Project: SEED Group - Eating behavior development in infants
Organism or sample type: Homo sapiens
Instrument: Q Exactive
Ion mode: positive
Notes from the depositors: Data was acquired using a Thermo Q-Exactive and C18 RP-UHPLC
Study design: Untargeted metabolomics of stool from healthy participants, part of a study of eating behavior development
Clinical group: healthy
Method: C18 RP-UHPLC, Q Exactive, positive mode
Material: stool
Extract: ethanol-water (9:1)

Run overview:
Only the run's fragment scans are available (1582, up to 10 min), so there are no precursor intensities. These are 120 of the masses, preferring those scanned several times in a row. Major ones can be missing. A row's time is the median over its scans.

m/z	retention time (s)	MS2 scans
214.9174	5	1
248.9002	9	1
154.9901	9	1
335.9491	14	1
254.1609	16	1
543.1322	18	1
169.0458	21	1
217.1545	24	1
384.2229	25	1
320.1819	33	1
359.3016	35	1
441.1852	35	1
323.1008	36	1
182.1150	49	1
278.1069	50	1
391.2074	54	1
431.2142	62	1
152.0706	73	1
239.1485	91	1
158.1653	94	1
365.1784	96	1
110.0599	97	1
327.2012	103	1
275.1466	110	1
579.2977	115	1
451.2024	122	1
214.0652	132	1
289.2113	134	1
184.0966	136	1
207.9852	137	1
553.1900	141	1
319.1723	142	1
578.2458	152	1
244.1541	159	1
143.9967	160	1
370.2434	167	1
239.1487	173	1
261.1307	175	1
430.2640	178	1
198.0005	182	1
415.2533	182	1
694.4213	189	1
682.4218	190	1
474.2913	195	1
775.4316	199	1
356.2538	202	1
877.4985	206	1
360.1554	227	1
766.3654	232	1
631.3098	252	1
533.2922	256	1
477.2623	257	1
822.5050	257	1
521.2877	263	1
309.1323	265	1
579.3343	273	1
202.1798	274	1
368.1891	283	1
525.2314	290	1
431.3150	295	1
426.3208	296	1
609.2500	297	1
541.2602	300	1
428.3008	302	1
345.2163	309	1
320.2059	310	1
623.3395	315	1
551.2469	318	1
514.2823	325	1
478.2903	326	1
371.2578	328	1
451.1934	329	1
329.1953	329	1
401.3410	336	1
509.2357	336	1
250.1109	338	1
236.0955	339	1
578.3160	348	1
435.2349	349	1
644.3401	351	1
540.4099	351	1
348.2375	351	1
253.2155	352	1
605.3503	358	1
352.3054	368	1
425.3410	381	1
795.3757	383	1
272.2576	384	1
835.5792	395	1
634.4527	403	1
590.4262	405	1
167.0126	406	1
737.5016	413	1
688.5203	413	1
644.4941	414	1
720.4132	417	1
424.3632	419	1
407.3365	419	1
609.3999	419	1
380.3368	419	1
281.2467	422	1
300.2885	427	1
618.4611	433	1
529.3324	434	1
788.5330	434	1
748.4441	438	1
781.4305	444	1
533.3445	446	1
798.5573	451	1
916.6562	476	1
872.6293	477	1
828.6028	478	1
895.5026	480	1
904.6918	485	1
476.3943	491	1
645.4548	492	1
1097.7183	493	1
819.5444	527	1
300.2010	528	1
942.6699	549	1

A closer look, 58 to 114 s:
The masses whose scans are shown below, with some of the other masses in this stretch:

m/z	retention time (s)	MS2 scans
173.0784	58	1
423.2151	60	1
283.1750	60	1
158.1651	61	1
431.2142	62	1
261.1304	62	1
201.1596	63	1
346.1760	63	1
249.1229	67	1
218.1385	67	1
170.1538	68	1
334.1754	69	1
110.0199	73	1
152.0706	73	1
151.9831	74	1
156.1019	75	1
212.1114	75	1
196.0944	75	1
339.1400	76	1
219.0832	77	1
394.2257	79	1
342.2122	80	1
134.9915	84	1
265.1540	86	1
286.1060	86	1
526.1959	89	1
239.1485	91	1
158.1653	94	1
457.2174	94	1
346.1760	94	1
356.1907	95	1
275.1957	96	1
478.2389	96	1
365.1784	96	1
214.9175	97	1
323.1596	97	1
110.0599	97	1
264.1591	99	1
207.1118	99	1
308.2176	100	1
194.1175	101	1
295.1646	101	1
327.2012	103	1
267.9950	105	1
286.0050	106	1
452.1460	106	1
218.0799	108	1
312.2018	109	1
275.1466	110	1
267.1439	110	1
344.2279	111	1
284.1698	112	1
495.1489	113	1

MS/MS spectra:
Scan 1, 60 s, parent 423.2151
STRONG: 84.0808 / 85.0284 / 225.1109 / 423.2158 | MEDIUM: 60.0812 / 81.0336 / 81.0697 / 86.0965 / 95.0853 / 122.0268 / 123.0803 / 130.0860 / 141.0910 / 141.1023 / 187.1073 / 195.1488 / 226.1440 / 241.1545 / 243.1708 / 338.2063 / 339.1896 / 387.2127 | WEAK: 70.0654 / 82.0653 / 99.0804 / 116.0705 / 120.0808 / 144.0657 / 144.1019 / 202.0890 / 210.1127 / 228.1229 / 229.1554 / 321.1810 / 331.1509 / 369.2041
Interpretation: Low-mass fragments fit 144.0657 C6H10NO3+, 141.1023 C7H13N2O+, 141.0910 C8H13O2+, 120.0808 C8H10N+, 116.0705 C5H10NO2+, 95.0853 C7H11+, 86.0965 C5H12N+, 85.0284 C4H5O2+, 84.0808 C5H10N+, 82.0653 C5H8N+, 81.0697 C6H9+, 81.0336 C5H5O+, 70.0654 C4H8N+, 60.0812 C3H10N+. Candidate ion formulas, none certain: C18H35N2O7S+, score 0.24.

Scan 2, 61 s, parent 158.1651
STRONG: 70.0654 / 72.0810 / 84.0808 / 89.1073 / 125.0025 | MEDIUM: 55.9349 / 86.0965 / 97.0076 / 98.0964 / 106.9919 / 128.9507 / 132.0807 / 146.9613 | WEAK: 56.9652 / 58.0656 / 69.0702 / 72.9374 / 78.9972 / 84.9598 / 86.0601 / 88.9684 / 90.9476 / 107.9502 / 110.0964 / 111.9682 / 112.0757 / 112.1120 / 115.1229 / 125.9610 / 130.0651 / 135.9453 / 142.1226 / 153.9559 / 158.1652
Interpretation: C8H20N3+; most likely C8H19N3 as [M+H]+. No structure assigned.
Ranked candidates for C8H19N3 [M+H]+: NCC=CCNCCCCN (in silico): 0.12 | N'-[3-(aziridin-1-yl)propyl]propane-1,3-diamine, NCCCNCCCN1CC1: 0.07 | other: 0.81
Fragment ions: m/z 58.0656 C3H8N+ (loss of C5H12N2) | m/z 69.0702 C5H9+ (loss of C3H11N3) | m/z 70.0654 C4H8N+ (loss of C4H12N2) | m/z 72.0810 C4H10N+ (loss of C4H10N2) | m/z 84.0808 C5H10N+ (loss of C3H10N2) | m/z 86.0965 C5H12N+ (loss of C3H8N2) | m/z 89.1073 C4H13N2+ (loss of C4H7N) | m/z 98.0964 C6H12N+ (loss of C2H8N2) | m/z 112.1120 C7H14N+ (loss of CH6N2) | m/z 115.1229 C6H15N2+ (loss of C2H5N) | m/z 158.1652 C8H20N3+ (precursor)

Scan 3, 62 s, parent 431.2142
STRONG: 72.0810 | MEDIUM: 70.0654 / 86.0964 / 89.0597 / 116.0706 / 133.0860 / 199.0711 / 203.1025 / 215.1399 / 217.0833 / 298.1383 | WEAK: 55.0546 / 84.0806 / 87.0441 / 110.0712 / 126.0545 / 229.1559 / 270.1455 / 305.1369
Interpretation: C18H31N4O8+; most likely C18H30N4O8 as [M+H]+. No structure assigned.
Fragment ions: m/z 55.0546 C4H7+ | m/z 70.0654 C4H8N+ | m/z 72.0810 C4H10N+ | m/z 84.0806 C5H10N+ | m/z 86.0964 C5H12N+ | m/z 87.0441 C4H7O2+ | m/z 89.0597 C4H9O2+ | m/z 110.0712 C5H8N3+ | m/z 116.0706 C5H10NO2+ | m/z 126.0545 C6H8NO2+ | m/z 199.0711 C8H11N2O4+ | m/z 203.1025 C8H15N2O4+ | m/z 215.1399 C10H19N2O3+ | m/z 217.0833 C11H11N3O2+• | m/z 229.1559 C11H21N2O3+ | m/z 270.1455 C12H20N3O4+ (loss of C6H11NO4) | m/z 298.1383 C13H20N3O5+ (loss of C5H11NO3)

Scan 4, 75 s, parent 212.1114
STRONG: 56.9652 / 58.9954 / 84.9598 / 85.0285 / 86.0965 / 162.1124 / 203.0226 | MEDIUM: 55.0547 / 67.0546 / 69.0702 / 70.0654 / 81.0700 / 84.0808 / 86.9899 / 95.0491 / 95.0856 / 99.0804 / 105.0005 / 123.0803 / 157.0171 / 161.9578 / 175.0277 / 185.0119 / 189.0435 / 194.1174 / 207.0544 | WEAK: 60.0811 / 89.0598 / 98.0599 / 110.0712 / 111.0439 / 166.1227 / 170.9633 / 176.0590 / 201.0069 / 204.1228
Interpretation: Ion formula probably C7H18NO6+. The call may need more than this one scan.

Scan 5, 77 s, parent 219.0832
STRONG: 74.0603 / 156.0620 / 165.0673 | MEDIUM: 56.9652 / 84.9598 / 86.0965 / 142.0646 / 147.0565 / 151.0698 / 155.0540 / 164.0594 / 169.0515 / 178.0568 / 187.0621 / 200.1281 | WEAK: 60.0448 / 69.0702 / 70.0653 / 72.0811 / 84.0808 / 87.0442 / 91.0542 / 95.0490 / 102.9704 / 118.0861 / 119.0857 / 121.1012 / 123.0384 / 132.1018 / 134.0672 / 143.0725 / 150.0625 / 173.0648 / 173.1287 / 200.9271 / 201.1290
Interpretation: Low-mass fragments fit 142.0646 C10H8N+, 121.1012 C9H13+, 119.0857 C9H11+, 91.0542 C7H7+, 69.0702 C5H9+.

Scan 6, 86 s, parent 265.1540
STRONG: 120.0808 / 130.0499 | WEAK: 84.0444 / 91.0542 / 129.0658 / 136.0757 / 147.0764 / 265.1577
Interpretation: Composition C14H21N2O3+; not identified further.
Fragment ions: m/z 84.0444 C4H6NO+ (loss of C10H15NO2) | m/z 91.0542 C7H7+ (loss of C7H14N2O3) | m/z 120.0808 C8H10N+ (loss of C6H11NO3) | m/z 129.0658 C5H9N2O2+ (loss of C9H12O) | m/z 130.0499 C5H8NO3+ (loss of C9H13N) | m/z 136.0757 C8H10NO+ (loss of C6H11NO2) | m/z 147.0764 C5H11N2O3+ (loss of C9H10) | m/z 265.1577 C14H21N2O3+ (precursor)

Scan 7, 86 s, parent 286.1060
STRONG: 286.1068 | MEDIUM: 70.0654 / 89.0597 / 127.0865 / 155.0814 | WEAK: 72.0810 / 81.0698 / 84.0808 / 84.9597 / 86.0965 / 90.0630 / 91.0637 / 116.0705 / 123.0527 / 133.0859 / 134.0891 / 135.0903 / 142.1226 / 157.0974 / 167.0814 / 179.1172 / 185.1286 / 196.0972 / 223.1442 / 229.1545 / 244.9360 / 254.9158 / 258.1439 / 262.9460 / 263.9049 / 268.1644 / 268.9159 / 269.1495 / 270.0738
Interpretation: Low-mass fragments fit 116.0705 C5H10NO2+, 89.0597 C4H9O2+, 86.0965 C5H12N+, 84.0808 C5H10N+, 72.0810 C4H10N+, 70.0654 C4H8N+.

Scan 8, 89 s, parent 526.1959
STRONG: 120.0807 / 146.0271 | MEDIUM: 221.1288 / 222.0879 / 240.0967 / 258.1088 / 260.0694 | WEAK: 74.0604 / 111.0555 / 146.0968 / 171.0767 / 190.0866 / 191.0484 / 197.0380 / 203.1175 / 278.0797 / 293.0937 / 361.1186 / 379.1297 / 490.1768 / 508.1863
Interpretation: Low-mass fragments fit 146.0968 C10H12N+, 120.0807 C8H10N+, 111.0555 C5H7N2O+, 74.0604 C3H8NO+. Candidate ion formulas, none certain: C22H32N5O8S+, score 0.13.

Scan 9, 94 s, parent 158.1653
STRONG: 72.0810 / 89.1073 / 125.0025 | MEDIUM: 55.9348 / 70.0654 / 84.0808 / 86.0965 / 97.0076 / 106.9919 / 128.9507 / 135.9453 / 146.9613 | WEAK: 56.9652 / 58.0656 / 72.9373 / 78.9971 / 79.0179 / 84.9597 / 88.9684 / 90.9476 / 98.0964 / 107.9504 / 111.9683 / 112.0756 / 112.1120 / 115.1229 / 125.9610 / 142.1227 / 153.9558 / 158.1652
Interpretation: C8H20N3+; most likely C8H19N3 as [M+H]+. No structure assigned. Some main peaks are unassigned, so the spectrum may be mixed.

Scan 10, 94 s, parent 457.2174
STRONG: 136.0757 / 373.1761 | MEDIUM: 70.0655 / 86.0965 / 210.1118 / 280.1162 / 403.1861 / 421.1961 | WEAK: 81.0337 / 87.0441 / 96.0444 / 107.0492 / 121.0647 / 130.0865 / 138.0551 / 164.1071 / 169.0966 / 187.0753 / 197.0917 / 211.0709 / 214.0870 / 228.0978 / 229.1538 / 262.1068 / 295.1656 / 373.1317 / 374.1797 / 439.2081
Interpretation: C21H33N2O9+; most likely C21H32N2O9 as [M+H]+. No structure assigned.
Fragment ions: m/z 70.0655 C4H8N+ | m/z 81.0337 C5H5O+ | m/z 86.0965 C5H12N+ | m/z 87.0441 C4H7O2+ | m/z 96.0444 C5H6NO+ | m/z 107.0492 C7H7O+ | m/z 121.0647 C8H9O+ | m/z 130.0865 C6H12NO2+ | m/z 136.0757 C8H10NO+ | m/z 138.0551 C7H8NO2+ | m/z 164.1071 C10H14NO+ | m/z 169.0966 C8H13N2O2+ | m/z 187.0753 C12H11O2+ | m/z 197.0917 C9H13N2O3+ | m/z 210.1118 C11H16NO3+ | m/z 211.0709 C9H11N2O4+ | m/z 214.0870 C13H12NO2+ | m/z 229.1538 C11H21N2O3+ | m/z 262.1068 C14H16NO4+ (loss of C7H17NO5) | m/z 280.1162 C14H18NO5+ (loss of C7H15NO4) | m/z 295.1656 C15H23N2O4+ (loss of C6H10O5) | m/z 373.1761 C20H25N2O5+ | m/z 403.1861 C21H27N2O6+ (loss of 3 H2O) | m/z 421.1961 C21H29N2O7+ (loss of 2 H2O) | m/z 439.2081 C21H31N2O8+ (loss of H2O)

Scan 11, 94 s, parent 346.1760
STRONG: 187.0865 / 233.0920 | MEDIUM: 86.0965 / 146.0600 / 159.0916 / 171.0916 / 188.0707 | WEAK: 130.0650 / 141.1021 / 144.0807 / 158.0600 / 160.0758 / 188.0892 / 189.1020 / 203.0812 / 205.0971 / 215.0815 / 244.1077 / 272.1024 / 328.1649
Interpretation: C18H24N3O4+; most likely C18H23N3O4 as [M+H]+. No structure assigned.
Fragment ions: m/z 86.0965 C5H12N+ | m/z 130.0650 C9H8N+ | m/z 141.1021 C7H13N2O+ | m/z 144.0807 C10H10N+ | m/z 146.0600 C9H8NO+ | m/z 158.0600 C10H8NO+ (loss of C8H16N2O3) | m/z 159.0916 C10H11N2+ (loss of C8H13NO4) | m/z 160.0758 C10H10NO+ (loss of C8H14N2O3) | m/z 171.0916 C11H11N2+ (loss of C7H13NO4) | m/z 187.0865 C11H11N2O+ (loss of C7H13NO3) | m/z 188.0707 C11H10NO2+ (loss of C7H14N2O2) | m/z 189.1020 C11H13N2O+ (loss of C7H11NO3) | m/z 203.0812 C11H11N2O2+ (loss of C7H13NO2) | m/z 205.0971 C11H13N2O2+ (loss of C7H11NO2) | m/z 215.0815 C12H11N2O2+ (loss of C6H13NO2) | m/z 233.0920 C12H13N2O3+ (loss of C6H11NO) | m/z 244.1077 C13H14N3O2+ (loss of C5H10O2) | m/z 272.1024 C14H14N3O3+ (loss of C4H10O) | m/z 328.1649 C18H22N3O3+ (loss of H2O)

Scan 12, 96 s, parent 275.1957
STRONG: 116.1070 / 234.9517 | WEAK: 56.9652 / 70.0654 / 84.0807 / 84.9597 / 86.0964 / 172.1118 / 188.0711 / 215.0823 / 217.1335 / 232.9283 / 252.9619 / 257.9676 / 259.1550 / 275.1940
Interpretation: C13H27N2O4+; most likely C13H26N2O4 as [M+H]+. No structure assigned.

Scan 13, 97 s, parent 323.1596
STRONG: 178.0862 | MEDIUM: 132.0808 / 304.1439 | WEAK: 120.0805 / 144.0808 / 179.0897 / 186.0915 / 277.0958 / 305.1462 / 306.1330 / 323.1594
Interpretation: C16H23N2O5+; most likely C16H22N2O5 as [M+H]+. No structure assigned.
Ranked candidates for C16H22N2O5 [M+H]+: CC(C)C(NC(=O)C(Cc1ccccc1)NCC(=O)O)C(=O)O (in silico): 0.17 | CC(C)C(NC(=O)CNC(Cc1ccccc1)C(=O)O)C(=O)O: 0.06 | CC(C)C(NC(=O)C(N)C(Cc1ccccc1)C(=O)O)C(=O)O: 0.04 | other: 0.73
Fragment ions: m/z 120.0805 C8H10N+ | m/z 132.0808 C9H10N+ (loss of C7H13NO5) | m/z 144.0808 C10H10N+ (loss of C6H13NO5) | m/z 178.0862 C10H12NO2+ (loss of C6H11NO3) | m/z 186.0915 C12H12NO+ (loss of C4H11NO4) | m/z 306.1330 C16H20NO5+ (loss of NH3) | m/z 323.1594 C16H23N2O5+ (precursor)

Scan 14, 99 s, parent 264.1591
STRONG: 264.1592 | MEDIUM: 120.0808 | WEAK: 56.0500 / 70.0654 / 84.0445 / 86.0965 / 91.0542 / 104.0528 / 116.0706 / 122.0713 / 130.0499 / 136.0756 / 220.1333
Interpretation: Composition C15H22NO3+; not identified further.
Fragment ions: m/z 56.0500 C3H6N+ | m/z 70.0654 C4H8N+ (loss of C11H14O3) | m/z 84.0445 C4H6NO+ (loss of C11H16O2) | m/z 86.0965 C5H12N+ (loss of C10H10O3) | m/z 91.0542 C7H7+ (loss of C8H15NO3) | m/z 116.0706 C5H10NO2+ (loss of C10H12O) | m/z 120.0808 C8H10N+ (loss of C7H12O3) | m/z 130.0499 C5H8NO3+ (loss of C10H14) | m/z 136.0756 C8H10NO+ (loss of C7H12O2) | m/z 220.1333 C13H18NO2+ (loss of C2H4O) | m/z 264.1592 C15H22NO3+ (precursor)

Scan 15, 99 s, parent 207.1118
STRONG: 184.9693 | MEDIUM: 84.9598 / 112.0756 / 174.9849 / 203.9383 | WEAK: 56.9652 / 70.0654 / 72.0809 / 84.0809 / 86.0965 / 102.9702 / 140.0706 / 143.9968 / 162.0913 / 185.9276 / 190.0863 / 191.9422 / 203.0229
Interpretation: Ion formula probably C11H15N2O2+. This scan alone may not settle the call. Some main peaks are unassigned, so the spectrum may be mixed.

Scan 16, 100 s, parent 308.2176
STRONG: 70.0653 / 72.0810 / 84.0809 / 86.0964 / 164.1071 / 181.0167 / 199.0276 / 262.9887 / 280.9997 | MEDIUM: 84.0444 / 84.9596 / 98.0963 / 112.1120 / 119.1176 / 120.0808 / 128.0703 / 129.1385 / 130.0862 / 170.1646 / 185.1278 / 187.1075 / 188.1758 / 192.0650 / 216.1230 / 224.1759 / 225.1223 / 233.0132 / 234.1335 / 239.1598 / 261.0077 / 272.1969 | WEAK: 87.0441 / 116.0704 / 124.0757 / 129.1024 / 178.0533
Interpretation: Ion formula probably C13H30N3O5+. Another ion of the same compound would help confirm this.
Fragment ions: m/z 70.0653 C4H8N+ | m/z 72.0810 C4H10N+ | m/z 84.0444 C4H6NO+ | m/z 84.0809 C5H10N+ | m/z 86.0964 C5H12N+ | m/z 87.0441 C4H7O2+ | m/z 98.0963 C6H12N+ | m/z 112.1120 C7H14N+ (loss of C6H16N2O5) | m/z 116.0704 C5H10NO2+ (loss of C8H20N2O3) | m/z 119.1176 C5H15N2O+ (loss of C8H15NO4) | m/z 120.0808 C8H10N+ | m/z 124.0757 C7H10NO+ | m/z 128.0703 C6H10NO2+ | m/z 129.1024 C6H13N2O+ (loss of C7H17NO4) | m/z 129.1385 C7H17N2+ (loss of C6H13NO5) | m/z 130.0862 C6H12NO2+ (loss of C7H18N2O3) | m/z 164.1071 C10H14NO+ | m/z 170.1646 C9H20N3+ (loss of C4H10O5) | m/z 188.1758 C9H22N3O+ (loss of C4H8O4) | m/z 216.1230 C10H18NO4+ | m/z 224.1759 C12H22N3O+ | m/z 234.1335 C10H20NO5+ (loss of C3H10N2) | m/z 239.1598 C9H23N2O5+ (loss of C4H7N) | m/z 272.1969 C13H26N3O3+ (loss of 2 H2O)

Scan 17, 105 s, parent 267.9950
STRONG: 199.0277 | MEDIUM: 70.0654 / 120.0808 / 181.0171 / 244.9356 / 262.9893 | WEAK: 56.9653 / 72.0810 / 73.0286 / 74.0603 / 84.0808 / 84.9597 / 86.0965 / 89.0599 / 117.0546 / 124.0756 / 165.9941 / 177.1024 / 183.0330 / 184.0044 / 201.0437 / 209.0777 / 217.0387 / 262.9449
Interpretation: Likely metal adduct ion.

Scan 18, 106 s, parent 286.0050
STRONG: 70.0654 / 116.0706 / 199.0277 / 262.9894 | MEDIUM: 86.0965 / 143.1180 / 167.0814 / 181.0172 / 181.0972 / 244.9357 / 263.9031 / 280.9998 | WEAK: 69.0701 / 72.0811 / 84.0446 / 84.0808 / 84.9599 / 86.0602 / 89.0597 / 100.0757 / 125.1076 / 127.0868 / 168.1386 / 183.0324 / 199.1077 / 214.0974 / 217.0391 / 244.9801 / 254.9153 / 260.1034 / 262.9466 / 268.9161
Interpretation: Low-mass fragments fit 84.0808 C5H10N+, 84.0446 C4H6NO+, 72.0811 C4H10N+, 70.0654 C4H8N+, 69.0701 C5H9+.

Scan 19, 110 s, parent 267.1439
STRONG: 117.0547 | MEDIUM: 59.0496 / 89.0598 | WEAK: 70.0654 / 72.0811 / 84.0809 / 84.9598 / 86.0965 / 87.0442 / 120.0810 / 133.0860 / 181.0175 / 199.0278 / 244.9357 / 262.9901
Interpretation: C11H23O7+; most likely C11H22O7 as [M+H]+. No structure assigned.
Ranked candidates for C11H22O7 [M+H]+: COC(=O)COCCOCCOCCOCCO: 0.26 | other: 0.74
Fragment ions: m/z 59.0496 C3H7O+ | m/z 87.0442 C4H7O2+ (loss of C7H16O5) | m/z 89.0598 C4H9O2+ (loss of C7H14O5) | m/z 117.0547 C5H9O3+ (loss of C6H14O4)

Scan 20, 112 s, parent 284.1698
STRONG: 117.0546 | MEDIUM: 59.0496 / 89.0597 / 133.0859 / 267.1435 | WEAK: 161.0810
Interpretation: Appears at about the same time as scan 19, and together they fit one molecule, C11H22O7, as [M+H]+ there and [M+NH4]+ here. Tentatively COC(=O)COCCOCCOCCOCCO (C11H22O7, [M+NH4]+).
Ranked candidates for C11H22O7 [M+NH4]+: COC(=O)COCCOCCOCCOCCO: 0.68 | other: 0.32
Fragment ions: m/z 59.0496 C3H7O+ | m/z 89.0597 C4H9O2+ (loss of C7H17NO5) | m/z 117.0546 C5H9O3+ | m/z 267.1435 C11H23O7+ (loss of NH3)

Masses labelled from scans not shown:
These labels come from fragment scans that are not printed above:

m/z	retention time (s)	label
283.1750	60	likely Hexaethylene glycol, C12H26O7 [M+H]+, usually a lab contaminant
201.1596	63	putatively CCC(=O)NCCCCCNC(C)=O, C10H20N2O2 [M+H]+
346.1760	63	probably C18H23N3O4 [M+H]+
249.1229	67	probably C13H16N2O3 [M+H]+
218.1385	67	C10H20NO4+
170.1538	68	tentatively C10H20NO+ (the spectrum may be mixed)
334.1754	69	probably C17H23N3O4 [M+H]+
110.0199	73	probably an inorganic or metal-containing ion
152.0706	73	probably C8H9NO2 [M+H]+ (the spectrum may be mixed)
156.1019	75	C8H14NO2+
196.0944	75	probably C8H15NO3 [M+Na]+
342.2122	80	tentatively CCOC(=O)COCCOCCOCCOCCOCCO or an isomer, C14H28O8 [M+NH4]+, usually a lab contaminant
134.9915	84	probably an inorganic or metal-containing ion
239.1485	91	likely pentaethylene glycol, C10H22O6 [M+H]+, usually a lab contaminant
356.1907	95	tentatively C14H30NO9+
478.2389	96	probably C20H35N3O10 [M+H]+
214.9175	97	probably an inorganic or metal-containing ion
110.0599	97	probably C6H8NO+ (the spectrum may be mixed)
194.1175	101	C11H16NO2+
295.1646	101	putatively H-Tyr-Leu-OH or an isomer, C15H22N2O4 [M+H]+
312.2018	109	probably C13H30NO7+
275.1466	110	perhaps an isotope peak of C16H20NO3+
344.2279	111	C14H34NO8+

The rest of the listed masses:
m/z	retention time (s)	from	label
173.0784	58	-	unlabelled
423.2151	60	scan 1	unlabelled
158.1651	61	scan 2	probably C8H19N3 [M+H]+
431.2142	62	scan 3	probably C18H30N4O8 [M+H]+
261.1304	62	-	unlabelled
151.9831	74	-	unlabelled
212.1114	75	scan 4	tentatively C7H18NO6+
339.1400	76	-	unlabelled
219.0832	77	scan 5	unlabelled
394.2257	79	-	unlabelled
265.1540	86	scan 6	C14H21N2O3+
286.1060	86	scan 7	unlabelled
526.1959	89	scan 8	unlabelled
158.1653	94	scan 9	probably C8H19N3 [M+H]+ (the spectrum may be mixed)
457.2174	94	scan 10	probably C21H32N2O9 [M+H]+
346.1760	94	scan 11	probably C18H23N3O4 [M+H]+
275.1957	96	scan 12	probably C13H26N2O4 [M+H]+
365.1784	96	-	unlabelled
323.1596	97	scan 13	probably C16H22N2O5 [M+H]+
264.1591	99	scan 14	C15H22NO3+
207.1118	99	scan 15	tentatively C11H15N2O2+ (the spectrum may be mixed)
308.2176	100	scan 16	tentatively C13H30N3O5+
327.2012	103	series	likely an ethoxylated polymer, one of a series with steps of C2H4O
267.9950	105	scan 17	probably a metal adduct ion
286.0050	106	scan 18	unlabelled
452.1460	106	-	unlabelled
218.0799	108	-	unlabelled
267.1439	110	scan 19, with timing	probably [M+H]+ of the molecule that gives 284.1698 (tentatively COC(=O)COCCOCCOCCOCCO), usually a lab contaminant
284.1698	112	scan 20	tentatively COC(=O)COCCOCCOCCOCCO, C11H22O7 [M+NH4]+, usually a lab contaminant
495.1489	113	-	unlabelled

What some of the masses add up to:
- At 112 s, 2 masses probably come from one molecule, tentatively COC(=O)COCCOCCOCCOCCO (C11H22O7), usually a lab contaminant: 284.1698 [M+NH4]+ and 267.1439 [M+H]+.